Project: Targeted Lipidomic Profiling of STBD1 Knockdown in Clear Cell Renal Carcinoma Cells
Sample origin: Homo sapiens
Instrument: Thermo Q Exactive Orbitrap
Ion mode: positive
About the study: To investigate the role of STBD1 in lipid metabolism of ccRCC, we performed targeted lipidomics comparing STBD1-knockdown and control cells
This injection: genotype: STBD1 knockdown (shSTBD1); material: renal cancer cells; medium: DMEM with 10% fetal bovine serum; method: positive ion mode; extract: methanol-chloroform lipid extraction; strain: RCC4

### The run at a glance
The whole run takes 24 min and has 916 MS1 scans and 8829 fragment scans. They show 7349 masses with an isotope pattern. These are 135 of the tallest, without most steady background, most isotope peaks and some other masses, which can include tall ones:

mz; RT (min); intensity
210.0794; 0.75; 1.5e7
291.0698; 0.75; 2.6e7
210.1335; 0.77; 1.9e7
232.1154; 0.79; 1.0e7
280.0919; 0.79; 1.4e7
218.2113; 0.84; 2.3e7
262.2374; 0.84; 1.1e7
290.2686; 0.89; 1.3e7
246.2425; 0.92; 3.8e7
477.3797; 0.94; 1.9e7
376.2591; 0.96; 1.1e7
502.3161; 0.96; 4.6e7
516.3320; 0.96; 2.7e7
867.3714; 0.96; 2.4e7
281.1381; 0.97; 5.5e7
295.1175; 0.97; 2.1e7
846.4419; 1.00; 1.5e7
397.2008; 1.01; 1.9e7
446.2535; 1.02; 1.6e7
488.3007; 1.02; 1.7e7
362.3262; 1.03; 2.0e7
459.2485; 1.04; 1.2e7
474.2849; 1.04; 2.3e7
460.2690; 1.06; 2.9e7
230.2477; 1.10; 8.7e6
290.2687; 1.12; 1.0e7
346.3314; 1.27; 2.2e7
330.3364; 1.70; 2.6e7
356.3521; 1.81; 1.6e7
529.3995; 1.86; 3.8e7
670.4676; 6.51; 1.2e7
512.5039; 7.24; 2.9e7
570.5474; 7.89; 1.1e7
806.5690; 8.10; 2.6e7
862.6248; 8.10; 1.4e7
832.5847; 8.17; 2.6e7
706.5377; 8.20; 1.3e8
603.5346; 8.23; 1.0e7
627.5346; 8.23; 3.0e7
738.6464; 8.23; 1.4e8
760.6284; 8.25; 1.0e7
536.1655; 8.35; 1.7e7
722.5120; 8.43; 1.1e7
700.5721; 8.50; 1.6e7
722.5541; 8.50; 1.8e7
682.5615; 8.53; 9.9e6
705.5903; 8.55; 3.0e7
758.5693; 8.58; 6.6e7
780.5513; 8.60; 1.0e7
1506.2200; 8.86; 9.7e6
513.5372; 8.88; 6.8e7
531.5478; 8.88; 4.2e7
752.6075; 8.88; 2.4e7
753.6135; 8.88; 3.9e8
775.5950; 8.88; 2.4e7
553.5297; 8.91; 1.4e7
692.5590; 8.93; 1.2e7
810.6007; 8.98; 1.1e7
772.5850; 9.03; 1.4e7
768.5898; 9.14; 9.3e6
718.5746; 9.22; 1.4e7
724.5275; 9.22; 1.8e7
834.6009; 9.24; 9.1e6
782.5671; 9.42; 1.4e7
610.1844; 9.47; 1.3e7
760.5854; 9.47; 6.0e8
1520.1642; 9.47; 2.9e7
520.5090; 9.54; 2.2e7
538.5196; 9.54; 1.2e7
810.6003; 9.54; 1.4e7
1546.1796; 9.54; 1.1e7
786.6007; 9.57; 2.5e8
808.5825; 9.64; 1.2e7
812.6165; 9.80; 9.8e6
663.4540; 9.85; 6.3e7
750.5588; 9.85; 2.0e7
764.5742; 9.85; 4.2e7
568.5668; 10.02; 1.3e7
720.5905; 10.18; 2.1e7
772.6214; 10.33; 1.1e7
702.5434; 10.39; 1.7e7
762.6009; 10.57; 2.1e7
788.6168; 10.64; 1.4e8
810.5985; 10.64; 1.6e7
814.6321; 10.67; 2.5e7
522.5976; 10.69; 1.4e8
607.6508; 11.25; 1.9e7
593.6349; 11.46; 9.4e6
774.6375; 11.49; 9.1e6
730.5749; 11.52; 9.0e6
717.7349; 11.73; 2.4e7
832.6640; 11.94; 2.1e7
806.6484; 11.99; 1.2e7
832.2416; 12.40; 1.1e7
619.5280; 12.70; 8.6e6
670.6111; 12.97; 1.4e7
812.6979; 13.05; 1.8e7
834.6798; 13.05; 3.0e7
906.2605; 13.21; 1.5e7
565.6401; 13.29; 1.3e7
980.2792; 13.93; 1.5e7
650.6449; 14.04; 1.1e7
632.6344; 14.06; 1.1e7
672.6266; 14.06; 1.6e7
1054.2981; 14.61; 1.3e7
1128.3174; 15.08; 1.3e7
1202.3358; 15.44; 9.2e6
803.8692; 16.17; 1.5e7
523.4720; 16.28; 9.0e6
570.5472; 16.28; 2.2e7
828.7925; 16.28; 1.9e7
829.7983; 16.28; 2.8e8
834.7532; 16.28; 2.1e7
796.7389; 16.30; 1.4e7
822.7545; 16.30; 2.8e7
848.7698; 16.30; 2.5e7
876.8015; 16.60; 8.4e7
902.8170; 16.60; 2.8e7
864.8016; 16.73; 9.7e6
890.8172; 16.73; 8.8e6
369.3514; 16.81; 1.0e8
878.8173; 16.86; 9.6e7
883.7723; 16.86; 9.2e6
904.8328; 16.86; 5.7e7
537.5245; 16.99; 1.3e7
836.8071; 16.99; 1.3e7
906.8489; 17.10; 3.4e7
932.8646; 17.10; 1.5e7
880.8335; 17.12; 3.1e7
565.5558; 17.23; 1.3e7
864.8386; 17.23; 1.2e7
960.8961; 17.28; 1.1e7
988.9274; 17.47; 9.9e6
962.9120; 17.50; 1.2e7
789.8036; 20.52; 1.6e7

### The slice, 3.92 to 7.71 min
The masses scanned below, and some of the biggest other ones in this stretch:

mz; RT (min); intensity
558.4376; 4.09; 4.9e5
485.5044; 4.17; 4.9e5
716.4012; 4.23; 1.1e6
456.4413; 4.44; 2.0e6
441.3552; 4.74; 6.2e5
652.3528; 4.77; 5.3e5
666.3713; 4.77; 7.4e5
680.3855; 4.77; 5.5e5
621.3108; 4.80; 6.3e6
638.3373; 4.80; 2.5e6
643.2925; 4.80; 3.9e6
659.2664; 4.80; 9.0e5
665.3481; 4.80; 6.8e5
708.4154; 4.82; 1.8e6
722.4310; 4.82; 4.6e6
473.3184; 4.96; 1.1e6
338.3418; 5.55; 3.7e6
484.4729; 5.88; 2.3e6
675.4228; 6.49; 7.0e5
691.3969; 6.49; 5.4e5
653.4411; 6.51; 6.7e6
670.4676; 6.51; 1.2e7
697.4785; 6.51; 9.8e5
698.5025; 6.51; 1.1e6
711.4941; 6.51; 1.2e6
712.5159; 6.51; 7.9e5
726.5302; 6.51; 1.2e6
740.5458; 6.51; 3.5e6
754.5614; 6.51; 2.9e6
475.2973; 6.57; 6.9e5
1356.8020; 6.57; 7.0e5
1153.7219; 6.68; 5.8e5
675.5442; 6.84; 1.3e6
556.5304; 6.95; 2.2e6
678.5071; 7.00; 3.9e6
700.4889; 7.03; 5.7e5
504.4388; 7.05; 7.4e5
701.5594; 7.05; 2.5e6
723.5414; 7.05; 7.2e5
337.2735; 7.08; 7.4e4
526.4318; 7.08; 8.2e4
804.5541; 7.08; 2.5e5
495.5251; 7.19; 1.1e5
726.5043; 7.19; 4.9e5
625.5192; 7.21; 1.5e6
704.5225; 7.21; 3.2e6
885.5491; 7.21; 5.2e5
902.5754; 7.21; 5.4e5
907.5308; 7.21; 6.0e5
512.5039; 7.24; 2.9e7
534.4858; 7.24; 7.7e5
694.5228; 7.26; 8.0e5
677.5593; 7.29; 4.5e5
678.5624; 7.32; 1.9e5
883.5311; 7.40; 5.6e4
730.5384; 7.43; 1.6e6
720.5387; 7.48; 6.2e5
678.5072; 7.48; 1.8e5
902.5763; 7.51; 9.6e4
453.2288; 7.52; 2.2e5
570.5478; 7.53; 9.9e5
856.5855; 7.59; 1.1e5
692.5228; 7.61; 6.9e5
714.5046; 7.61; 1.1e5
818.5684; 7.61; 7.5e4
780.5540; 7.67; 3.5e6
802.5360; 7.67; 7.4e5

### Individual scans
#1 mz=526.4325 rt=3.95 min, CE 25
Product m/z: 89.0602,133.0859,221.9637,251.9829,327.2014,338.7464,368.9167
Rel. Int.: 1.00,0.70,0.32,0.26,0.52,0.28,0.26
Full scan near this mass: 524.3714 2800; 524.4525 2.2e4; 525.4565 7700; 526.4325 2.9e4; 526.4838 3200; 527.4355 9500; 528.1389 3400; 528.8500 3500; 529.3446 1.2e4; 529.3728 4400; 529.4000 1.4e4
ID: Likely formula C27H56O8 ([M+NH4]+, ion C27H60NO8+). Likely class: Organooxygen compounds.

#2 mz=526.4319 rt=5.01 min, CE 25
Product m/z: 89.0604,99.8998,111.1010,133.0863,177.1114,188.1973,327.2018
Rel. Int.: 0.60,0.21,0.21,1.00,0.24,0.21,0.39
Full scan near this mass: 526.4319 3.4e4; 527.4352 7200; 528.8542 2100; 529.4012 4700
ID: Likely formula C27H56O8 ([M+NH4]+, ion C27H60NO8+). Likely class: Organooxygen compounds.
Candidates for C27H56O8 [M+NH4]+, with the chance of each:
- CCCCCCCCCCCCCOCCOCCOCCOCCOCCOCCOCCO (0.19)
- CCCCCCCCCCCC(C)OCCOCCOCCOCCOCCOCCOCCO (in silico) (0.10)
- not listed (0.71)

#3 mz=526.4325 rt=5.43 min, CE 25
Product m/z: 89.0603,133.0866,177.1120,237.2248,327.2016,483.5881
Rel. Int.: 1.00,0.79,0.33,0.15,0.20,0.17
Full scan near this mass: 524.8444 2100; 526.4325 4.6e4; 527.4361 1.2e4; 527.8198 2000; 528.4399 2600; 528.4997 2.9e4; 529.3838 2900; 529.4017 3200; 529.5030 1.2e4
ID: Likely formula C27H56O8 ([M+NH4]+, ion C27H60NO8+).
Candidates for C27H56O8 [M+NH4]+, with the chance of each:
- CCCCCCCCCCCCCOCCOCCOCCOCCOCCOCCOCCO (0.19)
- CCCCCCCCCCCC(C)OCCOCCOCCOCCOCCOCCOCCO (in silico) (0.10)
- not listed (0.71)

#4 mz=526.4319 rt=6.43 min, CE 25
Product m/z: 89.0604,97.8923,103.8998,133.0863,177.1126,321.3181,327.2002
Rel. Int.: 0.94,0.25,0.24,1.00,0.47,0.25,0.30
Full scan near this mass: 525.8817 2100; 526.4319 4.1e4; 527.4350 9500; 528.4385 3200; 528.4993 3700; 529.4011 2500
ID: Likely formula C27H56O8 ([M+NH4]+, ion C27H60NO8+). Likely class: Organooxygen compounds.
Candidates for C27H56O8 [M+NH4]+, with the chance of each:
- CCCCCCCCCCCCCOCCOCCOCCOCCOCCOCCOCCO (0.19)
- CCCCCCCCCCCC(C)OCCOCCOCCOCCOCCOCCOCCO (in silico) (0.10)
- not listed (0.71)

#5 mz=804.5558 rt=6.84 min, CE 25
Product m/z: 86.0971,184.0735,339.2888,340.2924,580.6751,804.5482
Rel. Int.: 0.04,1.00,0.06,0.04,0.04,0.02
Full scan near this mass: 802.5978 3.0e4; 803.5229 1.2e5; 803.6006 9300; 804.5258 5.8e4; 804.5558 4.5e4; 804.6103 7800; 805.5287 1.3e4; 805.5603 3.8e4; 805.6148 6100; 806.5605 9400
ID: Likely formula C46H78NO8P ([M+H]+, ion C46H79NO8P+). Likely class: Glycerophospholipids.
Assigned peaks:
- 804.5482 C46H79NO8P+ precursor
- 184.0735 C5H15NO4P+
- 86.0971 C5H12N+

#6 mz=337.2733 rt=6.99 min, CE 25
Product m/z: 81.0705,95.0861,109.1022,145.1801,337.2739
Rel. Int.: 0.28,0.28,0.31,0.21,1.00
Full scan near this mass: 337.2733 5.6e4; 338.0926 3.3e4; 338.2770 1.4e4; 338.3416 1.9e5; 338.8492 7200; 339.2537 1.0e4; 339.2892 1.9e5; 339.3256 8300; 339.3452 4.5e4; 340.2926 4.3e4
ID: The ion is C21H37O3+.
Candidates for C21H36O3 [M+H]+, with the chance of each:
- Pregnanetriol, CC(O)C1(O)CCC2C3CCC4CC(O)CCC4(C)C3CCC21C (0.34)
- not listed (0.66)
Assigned peaks:
- 337.2739 C21H37O3+ precursor
- 109.1022 C8H13+
- 95.0861 C7H11+
- 81.0705 C6H9+

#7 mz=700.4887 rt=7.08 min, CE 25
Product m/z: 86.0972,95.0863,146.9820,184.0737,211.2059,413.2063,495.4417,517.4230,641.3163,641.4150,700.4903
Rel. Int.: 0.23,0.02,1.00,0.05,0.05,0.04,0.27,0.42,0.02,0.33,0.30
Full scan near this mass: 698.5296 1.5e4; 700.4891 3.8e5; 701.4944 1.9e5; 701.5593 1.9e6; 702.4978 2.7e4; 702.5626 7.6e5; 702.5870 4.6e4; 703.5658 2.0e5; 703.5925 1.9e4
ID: The ion is C36H72NNaO8P+.
Assigned peaks:
- 700.4903 C36H72NNaO8P+ precursor
- 495.4417 C29H60NaO4+
- 211.2059 C14H27O+
- 146.9820 C2H5NaO4P+
- 86.0972 C5H12N+

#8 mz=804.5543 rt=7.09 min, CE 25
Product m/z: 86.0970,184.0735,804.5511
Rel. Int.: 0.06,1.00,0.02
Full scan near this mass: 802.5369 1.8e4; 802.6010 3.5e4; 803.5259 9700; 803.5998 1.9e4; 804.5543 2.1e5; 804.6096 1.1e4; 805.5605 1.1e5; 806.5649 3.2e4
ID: Likely formula C46H78NO8P ([M+H]+, ion C46H79NO8P+).
Assigned peaks:
- 804.5511 C46H79NO8P+ precursor
- 184.0735 C5H15NO4P+
- 86.0970 C5H12N+

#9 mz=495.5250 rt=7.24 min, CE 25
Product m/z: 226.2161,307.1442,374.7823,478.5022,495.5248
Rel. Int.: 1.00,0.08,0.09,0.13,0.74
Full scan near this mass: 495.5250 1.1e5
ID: Best ion formula, uncertain: C32H67N2O+.

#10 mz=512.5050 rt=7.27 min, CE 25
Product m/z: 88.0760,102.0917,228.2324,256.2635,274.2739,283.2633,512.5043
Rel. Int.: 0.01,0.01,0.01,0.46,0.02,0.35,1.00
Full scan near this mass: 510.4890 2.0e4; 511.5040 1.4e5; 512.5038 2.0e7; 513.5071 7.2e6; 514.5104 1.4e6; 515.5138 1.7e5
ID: The ion is C32H66NO3+.

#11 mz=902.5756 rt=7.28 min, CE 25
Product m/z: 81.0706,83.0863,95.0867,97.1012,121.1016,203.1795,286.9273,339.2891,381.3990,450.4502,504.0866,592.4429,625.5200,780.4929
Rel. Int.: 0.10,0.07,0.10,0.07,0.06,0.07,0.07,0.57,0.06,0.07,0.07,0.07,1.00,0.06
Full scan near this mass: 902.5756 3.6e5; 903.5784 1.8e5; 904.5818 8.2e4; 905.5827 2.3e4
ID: phosphatidylinositol; PI 38:5; C47H81O13P; [M+NH4]+. Sum composition; the individual chains are not resolved.
Assigned peaks:
- 625.5200 C34H74O7P+
- 203.1795 C15H23+
- 121.1016 C9H13+
- 97.1012 C7H13+
- 95.0867 C7H11+
- 83.0863 C6H11+
- 81.0706 C6H9+

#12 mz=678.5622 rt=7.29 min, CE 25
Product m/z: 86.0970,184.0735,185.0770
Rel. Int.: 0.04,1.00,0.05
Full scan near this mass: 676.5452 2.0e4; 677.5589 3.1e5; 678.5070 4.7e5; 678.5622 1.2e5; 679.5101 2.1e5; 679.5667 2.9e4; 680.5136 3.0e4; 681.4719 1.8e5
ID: Probably SM 32:0;O2, C37H77N2O6P, as [M+H]+. What was isolated is the M+1 isotope of that ion. The spectrum may be mixed.

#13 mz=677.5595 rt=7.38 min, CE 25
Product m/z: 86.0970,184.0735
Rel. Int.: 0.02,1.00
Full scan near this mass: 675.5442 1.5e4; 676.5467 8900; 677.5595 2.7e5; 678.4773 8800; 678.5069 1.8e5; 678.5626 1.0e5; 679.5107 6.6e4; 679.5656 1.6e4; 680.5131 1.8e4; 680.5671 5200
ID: Likely formula C37H77N2O6P ([M+H]+, ion C37H78N2O6P+). Likely class: Sphingolipids.
Assigned peaks:
- 184.0735 C5H15NO4P+

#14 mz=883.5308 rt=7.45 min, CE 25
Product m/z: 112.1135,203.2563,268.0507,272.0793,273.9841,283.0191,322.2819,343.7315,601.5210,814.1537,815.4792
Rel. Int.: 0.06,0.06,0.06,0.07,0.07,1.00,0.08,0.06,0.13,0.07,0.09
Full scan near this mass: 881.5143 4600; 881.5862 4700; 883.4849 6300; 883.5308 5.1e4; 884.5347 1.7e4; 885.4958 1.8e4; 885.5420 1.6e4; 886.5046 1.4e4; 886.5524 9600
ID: Best ion formula, uncertain: C45H81NaO13P+.

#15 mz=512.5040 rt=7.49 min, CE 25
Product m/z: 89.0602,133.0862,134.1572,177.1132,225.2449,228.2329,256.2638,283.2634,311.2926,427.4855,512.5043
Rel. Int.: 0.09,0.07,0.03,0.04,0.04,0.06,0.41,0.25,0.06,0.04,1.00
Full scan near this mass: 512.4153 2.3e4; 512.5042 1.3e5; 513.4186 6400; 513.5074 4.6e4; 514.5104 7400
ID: The ion is C32H66NO3+.
Assigned peaks:
- 512.5043 C32H66NO3+ precursor
- 256.2638 C16H34NO+
- 228.2329 C14H30NO+

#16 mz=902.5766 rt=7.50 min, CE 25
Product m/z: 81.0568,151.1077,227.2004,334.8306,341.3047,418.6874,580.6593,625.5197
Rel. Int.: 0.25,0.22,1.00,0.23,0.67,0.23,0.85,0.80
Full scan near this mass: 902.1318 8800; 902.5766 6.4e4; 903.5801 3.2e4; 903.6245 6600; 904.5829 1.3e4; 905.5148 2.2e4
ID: phosphatidylinositol; PI 38:5; C47H81O13P; [M+NH4]+.
Assigned peaks:
- 625.5197 C34H74O7P+

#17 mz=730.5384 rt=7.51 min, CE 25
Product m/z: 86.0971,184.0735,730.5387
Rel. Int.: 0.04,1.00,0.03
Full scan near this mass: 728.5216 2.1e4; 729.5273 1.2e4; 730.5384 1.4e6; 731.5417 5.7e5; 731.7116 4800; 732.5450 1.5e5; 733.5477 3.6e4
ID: The ion is C40H77NO8P+. Likely class: Glycerophospholipids.
Assigned peaks:
- 730.5387 C40H77NO8P+ precursor
- 184.0735 C5H15NO4P+

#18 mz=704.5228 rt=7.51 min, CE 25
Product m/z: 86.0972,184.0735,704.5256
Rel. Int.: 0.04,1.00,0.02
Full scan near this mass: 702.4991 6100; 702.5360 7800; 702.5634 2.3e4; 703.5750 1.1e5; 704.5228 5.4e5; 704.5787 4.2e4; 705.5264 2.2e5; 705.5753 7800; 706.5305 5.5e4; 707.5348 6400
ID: Likely formula C38H74NO8P ([M+H]+, ion C38H75NO8P+). Likely class: Glycerophospholipids.
Assigned peaks:
- 704.5256 C38H75NO8P+ precursor
- 184.0735 C5H15NO4P+

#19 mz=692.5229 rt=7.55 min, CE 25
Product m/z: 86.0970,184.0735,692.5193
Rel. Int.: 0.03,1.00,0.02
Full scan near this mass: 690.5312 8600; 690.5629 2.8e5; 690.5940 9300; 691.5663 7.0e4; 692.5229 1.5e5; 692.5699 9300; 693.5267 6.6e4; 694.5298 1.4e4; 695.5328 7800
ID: [M+H]+ of PC 29:0, C37H74NO8P.
Assigned peaks:
- 692.5193 C37H75NO8P+ precursor
- 184.0735 C5H15NO4P+

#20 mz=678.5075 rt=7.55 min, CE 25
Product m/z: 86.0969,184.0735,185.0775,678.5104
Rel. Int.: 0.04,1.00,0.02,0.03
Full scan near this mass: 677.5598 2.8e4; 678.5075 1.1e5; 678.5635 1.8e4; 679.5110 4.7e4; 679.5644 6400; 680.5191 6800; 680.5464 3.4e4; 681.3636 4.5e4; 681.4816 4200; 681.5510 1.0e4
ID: Fragments are those of a phosphatidylcholine. Mass fits PC 28:0, C36H72NO8P, as [M+H]+.
Assigned peaks:
- 678.5104 C36H73NO8P+ precursor
- 184.0735 C5H15NO4P+

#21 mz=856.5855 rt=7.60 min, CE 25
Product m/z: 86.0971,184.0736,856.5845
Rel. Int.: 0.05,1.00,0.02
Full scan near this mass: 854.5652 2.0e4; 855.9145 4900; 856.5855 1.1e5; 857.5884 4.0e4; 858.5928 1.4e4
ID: [M+H]+ of PC 42:9, C50H82NO8P (rule-based lipid annotation). Sum composition; the individual chains are not resolved.
Assigned peaks:
- 856.5845 C50H83NO8P+ precursor
- 184.0736 C5H15NO4P+
- 86.0971 C5H12N+

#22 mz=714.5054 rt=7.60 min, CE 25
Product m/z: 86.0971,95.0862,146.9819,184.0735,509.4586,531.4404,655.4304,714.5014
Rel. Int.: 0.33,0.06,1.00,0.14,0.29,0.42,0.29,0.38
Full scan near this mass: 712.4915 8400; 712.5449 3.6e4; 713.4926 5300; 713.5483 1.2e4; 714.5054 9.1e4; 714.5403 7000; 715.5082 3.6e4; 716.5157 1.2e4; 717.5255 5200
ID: Appears at about the same time as scan 19, and together they fit one molecule, C37H74NO8P, as [M+H]+ there and [M+Na]+ here. So this ion is probably C37H74NNaO8P+.
Assigned peaks:
- 714.5014 C37H74NNaO8P+ precursor
- 531.4404 C32H60NaO4+
- 509.4586 C32H61O4+
- 146.9819 C2H5NaO4P+
- 95.0862 C7H11+
- 86.0971 C5H12N+

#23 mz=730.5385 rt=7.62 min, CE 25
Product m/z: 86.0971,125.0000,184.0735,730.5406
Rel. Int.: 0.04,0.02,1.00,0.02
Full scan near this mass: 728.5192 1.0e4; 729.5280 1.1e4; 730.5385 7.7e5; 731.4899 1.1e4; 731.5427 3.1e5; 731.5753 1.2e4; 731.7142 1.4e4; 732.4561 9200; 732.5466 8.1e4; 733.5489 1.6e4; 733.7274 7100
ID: The ion is C40H77NO8P+. Likely class: Glycerophospholipids.
Assigned peaks:
- 730.5406 C40H77NO8P+ precursor
- 184.0735 C5H15NO4P+
- 86.0971 C5H12N+

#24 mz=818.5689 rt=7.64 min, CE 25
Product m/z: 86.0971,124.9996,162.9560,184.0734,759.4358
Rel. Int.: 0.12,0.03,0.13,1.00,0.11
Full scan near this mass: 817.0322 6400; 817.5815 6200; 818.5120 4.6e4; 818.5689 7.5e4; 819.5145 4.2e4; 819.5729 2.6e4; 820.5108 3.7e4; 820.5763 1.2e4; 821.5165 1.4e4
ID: The ion is C47H81NO8P+. Likely class: Glycerophospholipids.
Assigned peaks:
- 184.0734 C5H15NO4P+
- 86.0971 C5H12N+

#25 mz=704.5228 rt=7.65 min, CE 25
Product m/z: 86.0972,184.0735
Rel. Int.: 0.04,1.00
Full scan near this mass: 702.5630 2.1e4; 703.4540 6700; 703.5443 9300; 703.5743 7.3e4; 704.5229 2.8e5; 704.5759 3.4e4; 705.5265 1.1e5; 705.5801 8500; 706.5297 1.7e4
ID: Likely formula C38H74NO8P ([M+H]+, ion C38H75NO8P+). Likely class: Glycerophospholipids.
Assigned peaks:
- 184.0735 C5H15NO4P+
- 86.0972 C5H12N+

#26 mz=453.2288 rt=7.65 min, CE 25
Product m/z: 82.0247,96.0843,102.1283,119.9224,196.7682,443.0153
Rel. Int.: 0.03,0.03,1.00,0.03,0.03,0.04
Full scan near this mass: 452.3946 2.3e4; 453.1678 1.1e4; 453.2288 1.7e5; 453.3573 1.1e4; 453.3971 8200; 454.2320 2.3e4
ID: By mass alone: 102.1283 C6H16N+. Formula candidates: C28H29N4O2+, score 0.18.

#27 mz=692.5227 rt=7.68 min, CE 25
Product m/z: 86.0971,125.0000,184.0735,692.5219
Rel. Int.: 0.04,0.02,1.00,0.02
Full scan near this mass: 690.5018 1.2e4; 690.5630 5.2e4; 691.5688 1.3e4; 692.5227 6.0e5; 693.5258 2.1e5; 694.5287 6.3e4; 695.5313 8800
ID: [M+H]+ of PC 29:0, C37H74NO8P.
Assigned peaks:
- 692.5219 C37H75NO8P+ precursor
- 184.0735 C5H15NO4P+

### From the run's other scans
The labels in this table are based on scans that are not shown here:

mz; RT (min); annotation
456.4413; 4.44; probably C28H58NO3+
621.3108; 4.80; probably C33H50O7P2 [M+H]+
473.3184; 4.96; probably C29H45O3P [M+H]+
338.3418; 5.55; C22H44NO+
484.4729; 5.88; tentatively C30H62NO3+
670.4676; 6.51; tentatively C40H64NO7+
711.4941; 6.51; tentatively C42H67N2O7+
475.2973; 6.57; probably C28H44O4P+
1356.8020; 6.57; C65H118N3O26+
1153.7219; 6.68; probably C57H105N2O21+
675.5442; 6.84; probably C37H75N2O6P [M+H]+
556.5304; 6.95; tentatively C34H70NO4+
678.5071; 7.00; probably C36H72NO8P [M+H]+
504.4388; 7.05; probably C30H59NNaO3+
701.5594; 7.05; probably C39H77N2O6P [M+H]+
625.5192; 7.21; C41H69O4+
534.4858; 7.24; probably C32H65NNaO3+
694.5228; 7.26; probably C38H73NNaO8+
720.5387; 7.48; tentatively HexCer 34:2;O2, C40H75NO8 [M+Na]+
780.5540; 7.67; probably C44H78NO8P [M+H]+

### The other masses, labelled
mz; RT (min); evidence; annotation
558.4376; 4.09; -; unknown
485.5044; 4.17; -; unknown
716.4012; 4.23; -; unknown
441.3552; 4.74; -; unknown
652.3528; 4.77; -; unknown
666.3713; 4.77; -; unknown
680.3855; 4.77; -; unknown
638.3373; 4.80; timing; probably [M+NH4]+ of the molecule that gives 621.3108 (C33H50O7P2)
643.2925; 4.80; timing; probably [M+Na]+ of the molecule that gives 621.3108 (C33H50O7P2)
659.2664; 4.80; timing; probably [M+K]+ of the molecule that gives 621.3108 (C33H50O7P2)
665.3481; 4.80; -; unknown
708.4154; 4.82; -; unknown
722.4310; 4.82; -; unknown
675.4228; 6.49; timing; probably [M+Na]+ of the molecule that gives 670.4676 (tentatively C40H60O7)
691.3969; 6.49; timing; probably [M+K]+ of the molecule that gives 670.4676 (tentatively C40H60O7)
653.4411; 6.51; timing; probably [M+H]+ of the molecule that gives 670.4676 (tentatively C40H60O7)
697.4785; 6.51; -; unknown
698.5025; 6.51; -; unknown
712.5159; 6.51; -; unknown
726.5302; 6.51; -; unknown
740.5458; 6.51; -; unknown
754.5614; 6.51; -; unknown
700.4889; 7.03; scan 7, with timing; probably [M+Na]+ of the molecule that gives 678.5071 (C36H72NO8P)
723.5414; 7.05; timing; probably [M+Na]+ of the molecule that gives 701.5594 (C39H77N2O6P)
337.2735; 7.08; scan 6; C21H37O3+
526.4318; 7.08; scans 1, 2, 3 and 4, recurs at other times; probably C27H56O8 [M+NH4]+ (perhaps background, or a peak's tail)
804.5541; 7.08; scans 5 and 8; probably C46H78NO8P [M+H]+
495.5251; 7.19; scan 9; tentatively C32H67N2O+
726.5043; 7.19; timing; probably [M+Na]+ of the molecule that gives 704.5225 (C38H74NO8P)
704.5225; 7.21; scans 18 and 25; probably C38H74NO8P [M+H]+
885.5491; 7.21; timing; probably [M+H]+ of the molecule that gives 902.5754 (PI 38:5)
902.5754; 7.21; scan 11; PI 38:5, C47H81O13P [M+NH4]+
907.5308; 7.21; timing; probably [M+Na]+ of the molecule that gives 902.5754 (PI 38:5)
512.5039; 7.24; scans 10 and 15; probably C32H66NO3+
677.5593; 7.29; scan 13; probably C37H77N2O6P [M+H]+
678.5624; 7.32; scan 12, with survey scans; probably an isotope peak of 677.5593
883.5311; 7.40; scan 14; tentatively C45H81NaO13P+
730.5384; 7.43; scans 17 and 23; C40H77NO8P+
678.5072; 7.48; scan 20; PC 28:0, C36H72NO8P [M+H]+
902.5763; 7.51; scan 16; PI 38:5, C47H81O13P [M+NH4]+
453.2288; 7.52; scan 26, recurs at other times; unknown (perhaps background, or a peak's tail)
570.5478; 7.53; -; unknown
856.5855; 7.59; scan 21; PC 42:9, C50H82NO8P [M+H]+
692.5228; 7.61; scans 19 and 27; PC 29:0, C37H74NO8P [M+H]+
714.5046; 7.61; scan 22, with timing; probably [M+Na]+ of the molecule that gives 692.5228 (PC 29:0)
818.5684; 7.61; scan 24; C47H81NO8P+
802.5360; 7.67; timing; probably [M+Na]+ of the molecule that gives 780.5540 (C44H78NO8P)

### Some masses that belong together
- At 4.80 min, 4 masses probably come from one molecule, C33H50O7P2: 621.3108 [M+H]+, 643.2925 [M+Na]+, 638.3373 [M+NH4]+ and 659.2664 [M+K]+.
- At 6.51 min, 4 masses probably come from one molecule, C40H60O7: 670.4676 [M+NH4]+, 653.4411 [M+H]+, 675.4228 [M+Na]+ and 691.3969 [M+K]+.
- At 7.00 min, 2 masses probably come from one molecule, C36H72NO8P: 678.5071 [M+H]+ and 700.4889 [M+Na]+.
- At 7.05 min, 2 masses probably come from one molecule, C39H77N2O6P: 701.5594 [M+H]+ and 723.5414 [M+Na]+.
- At 7.21 min, 3 masses probably come from one molecule, PI 38:5 (C47H81O13P): 902.5754 [M+NH4]+, 885.5491 [M+H]+ and 907.5308 [M+Na]+.
- At 7.21 min, 2 masses probably come from one molecule, C38H74NO8P: 704.5225 [M+H]+ and 726.5043 [M+Na]+.
- At 7.61 min, 2 masses probably come from one molecule, PC 29:0 (C37H74NO8P): 692.5228 [M+H]+ and 714.5046 [M+Na]+.
- At 7.67 min, 2 masses probably come from one molecule, C44H78NO8P: 780.5540 [M+H]+ and 802.5360 [M+Na]+.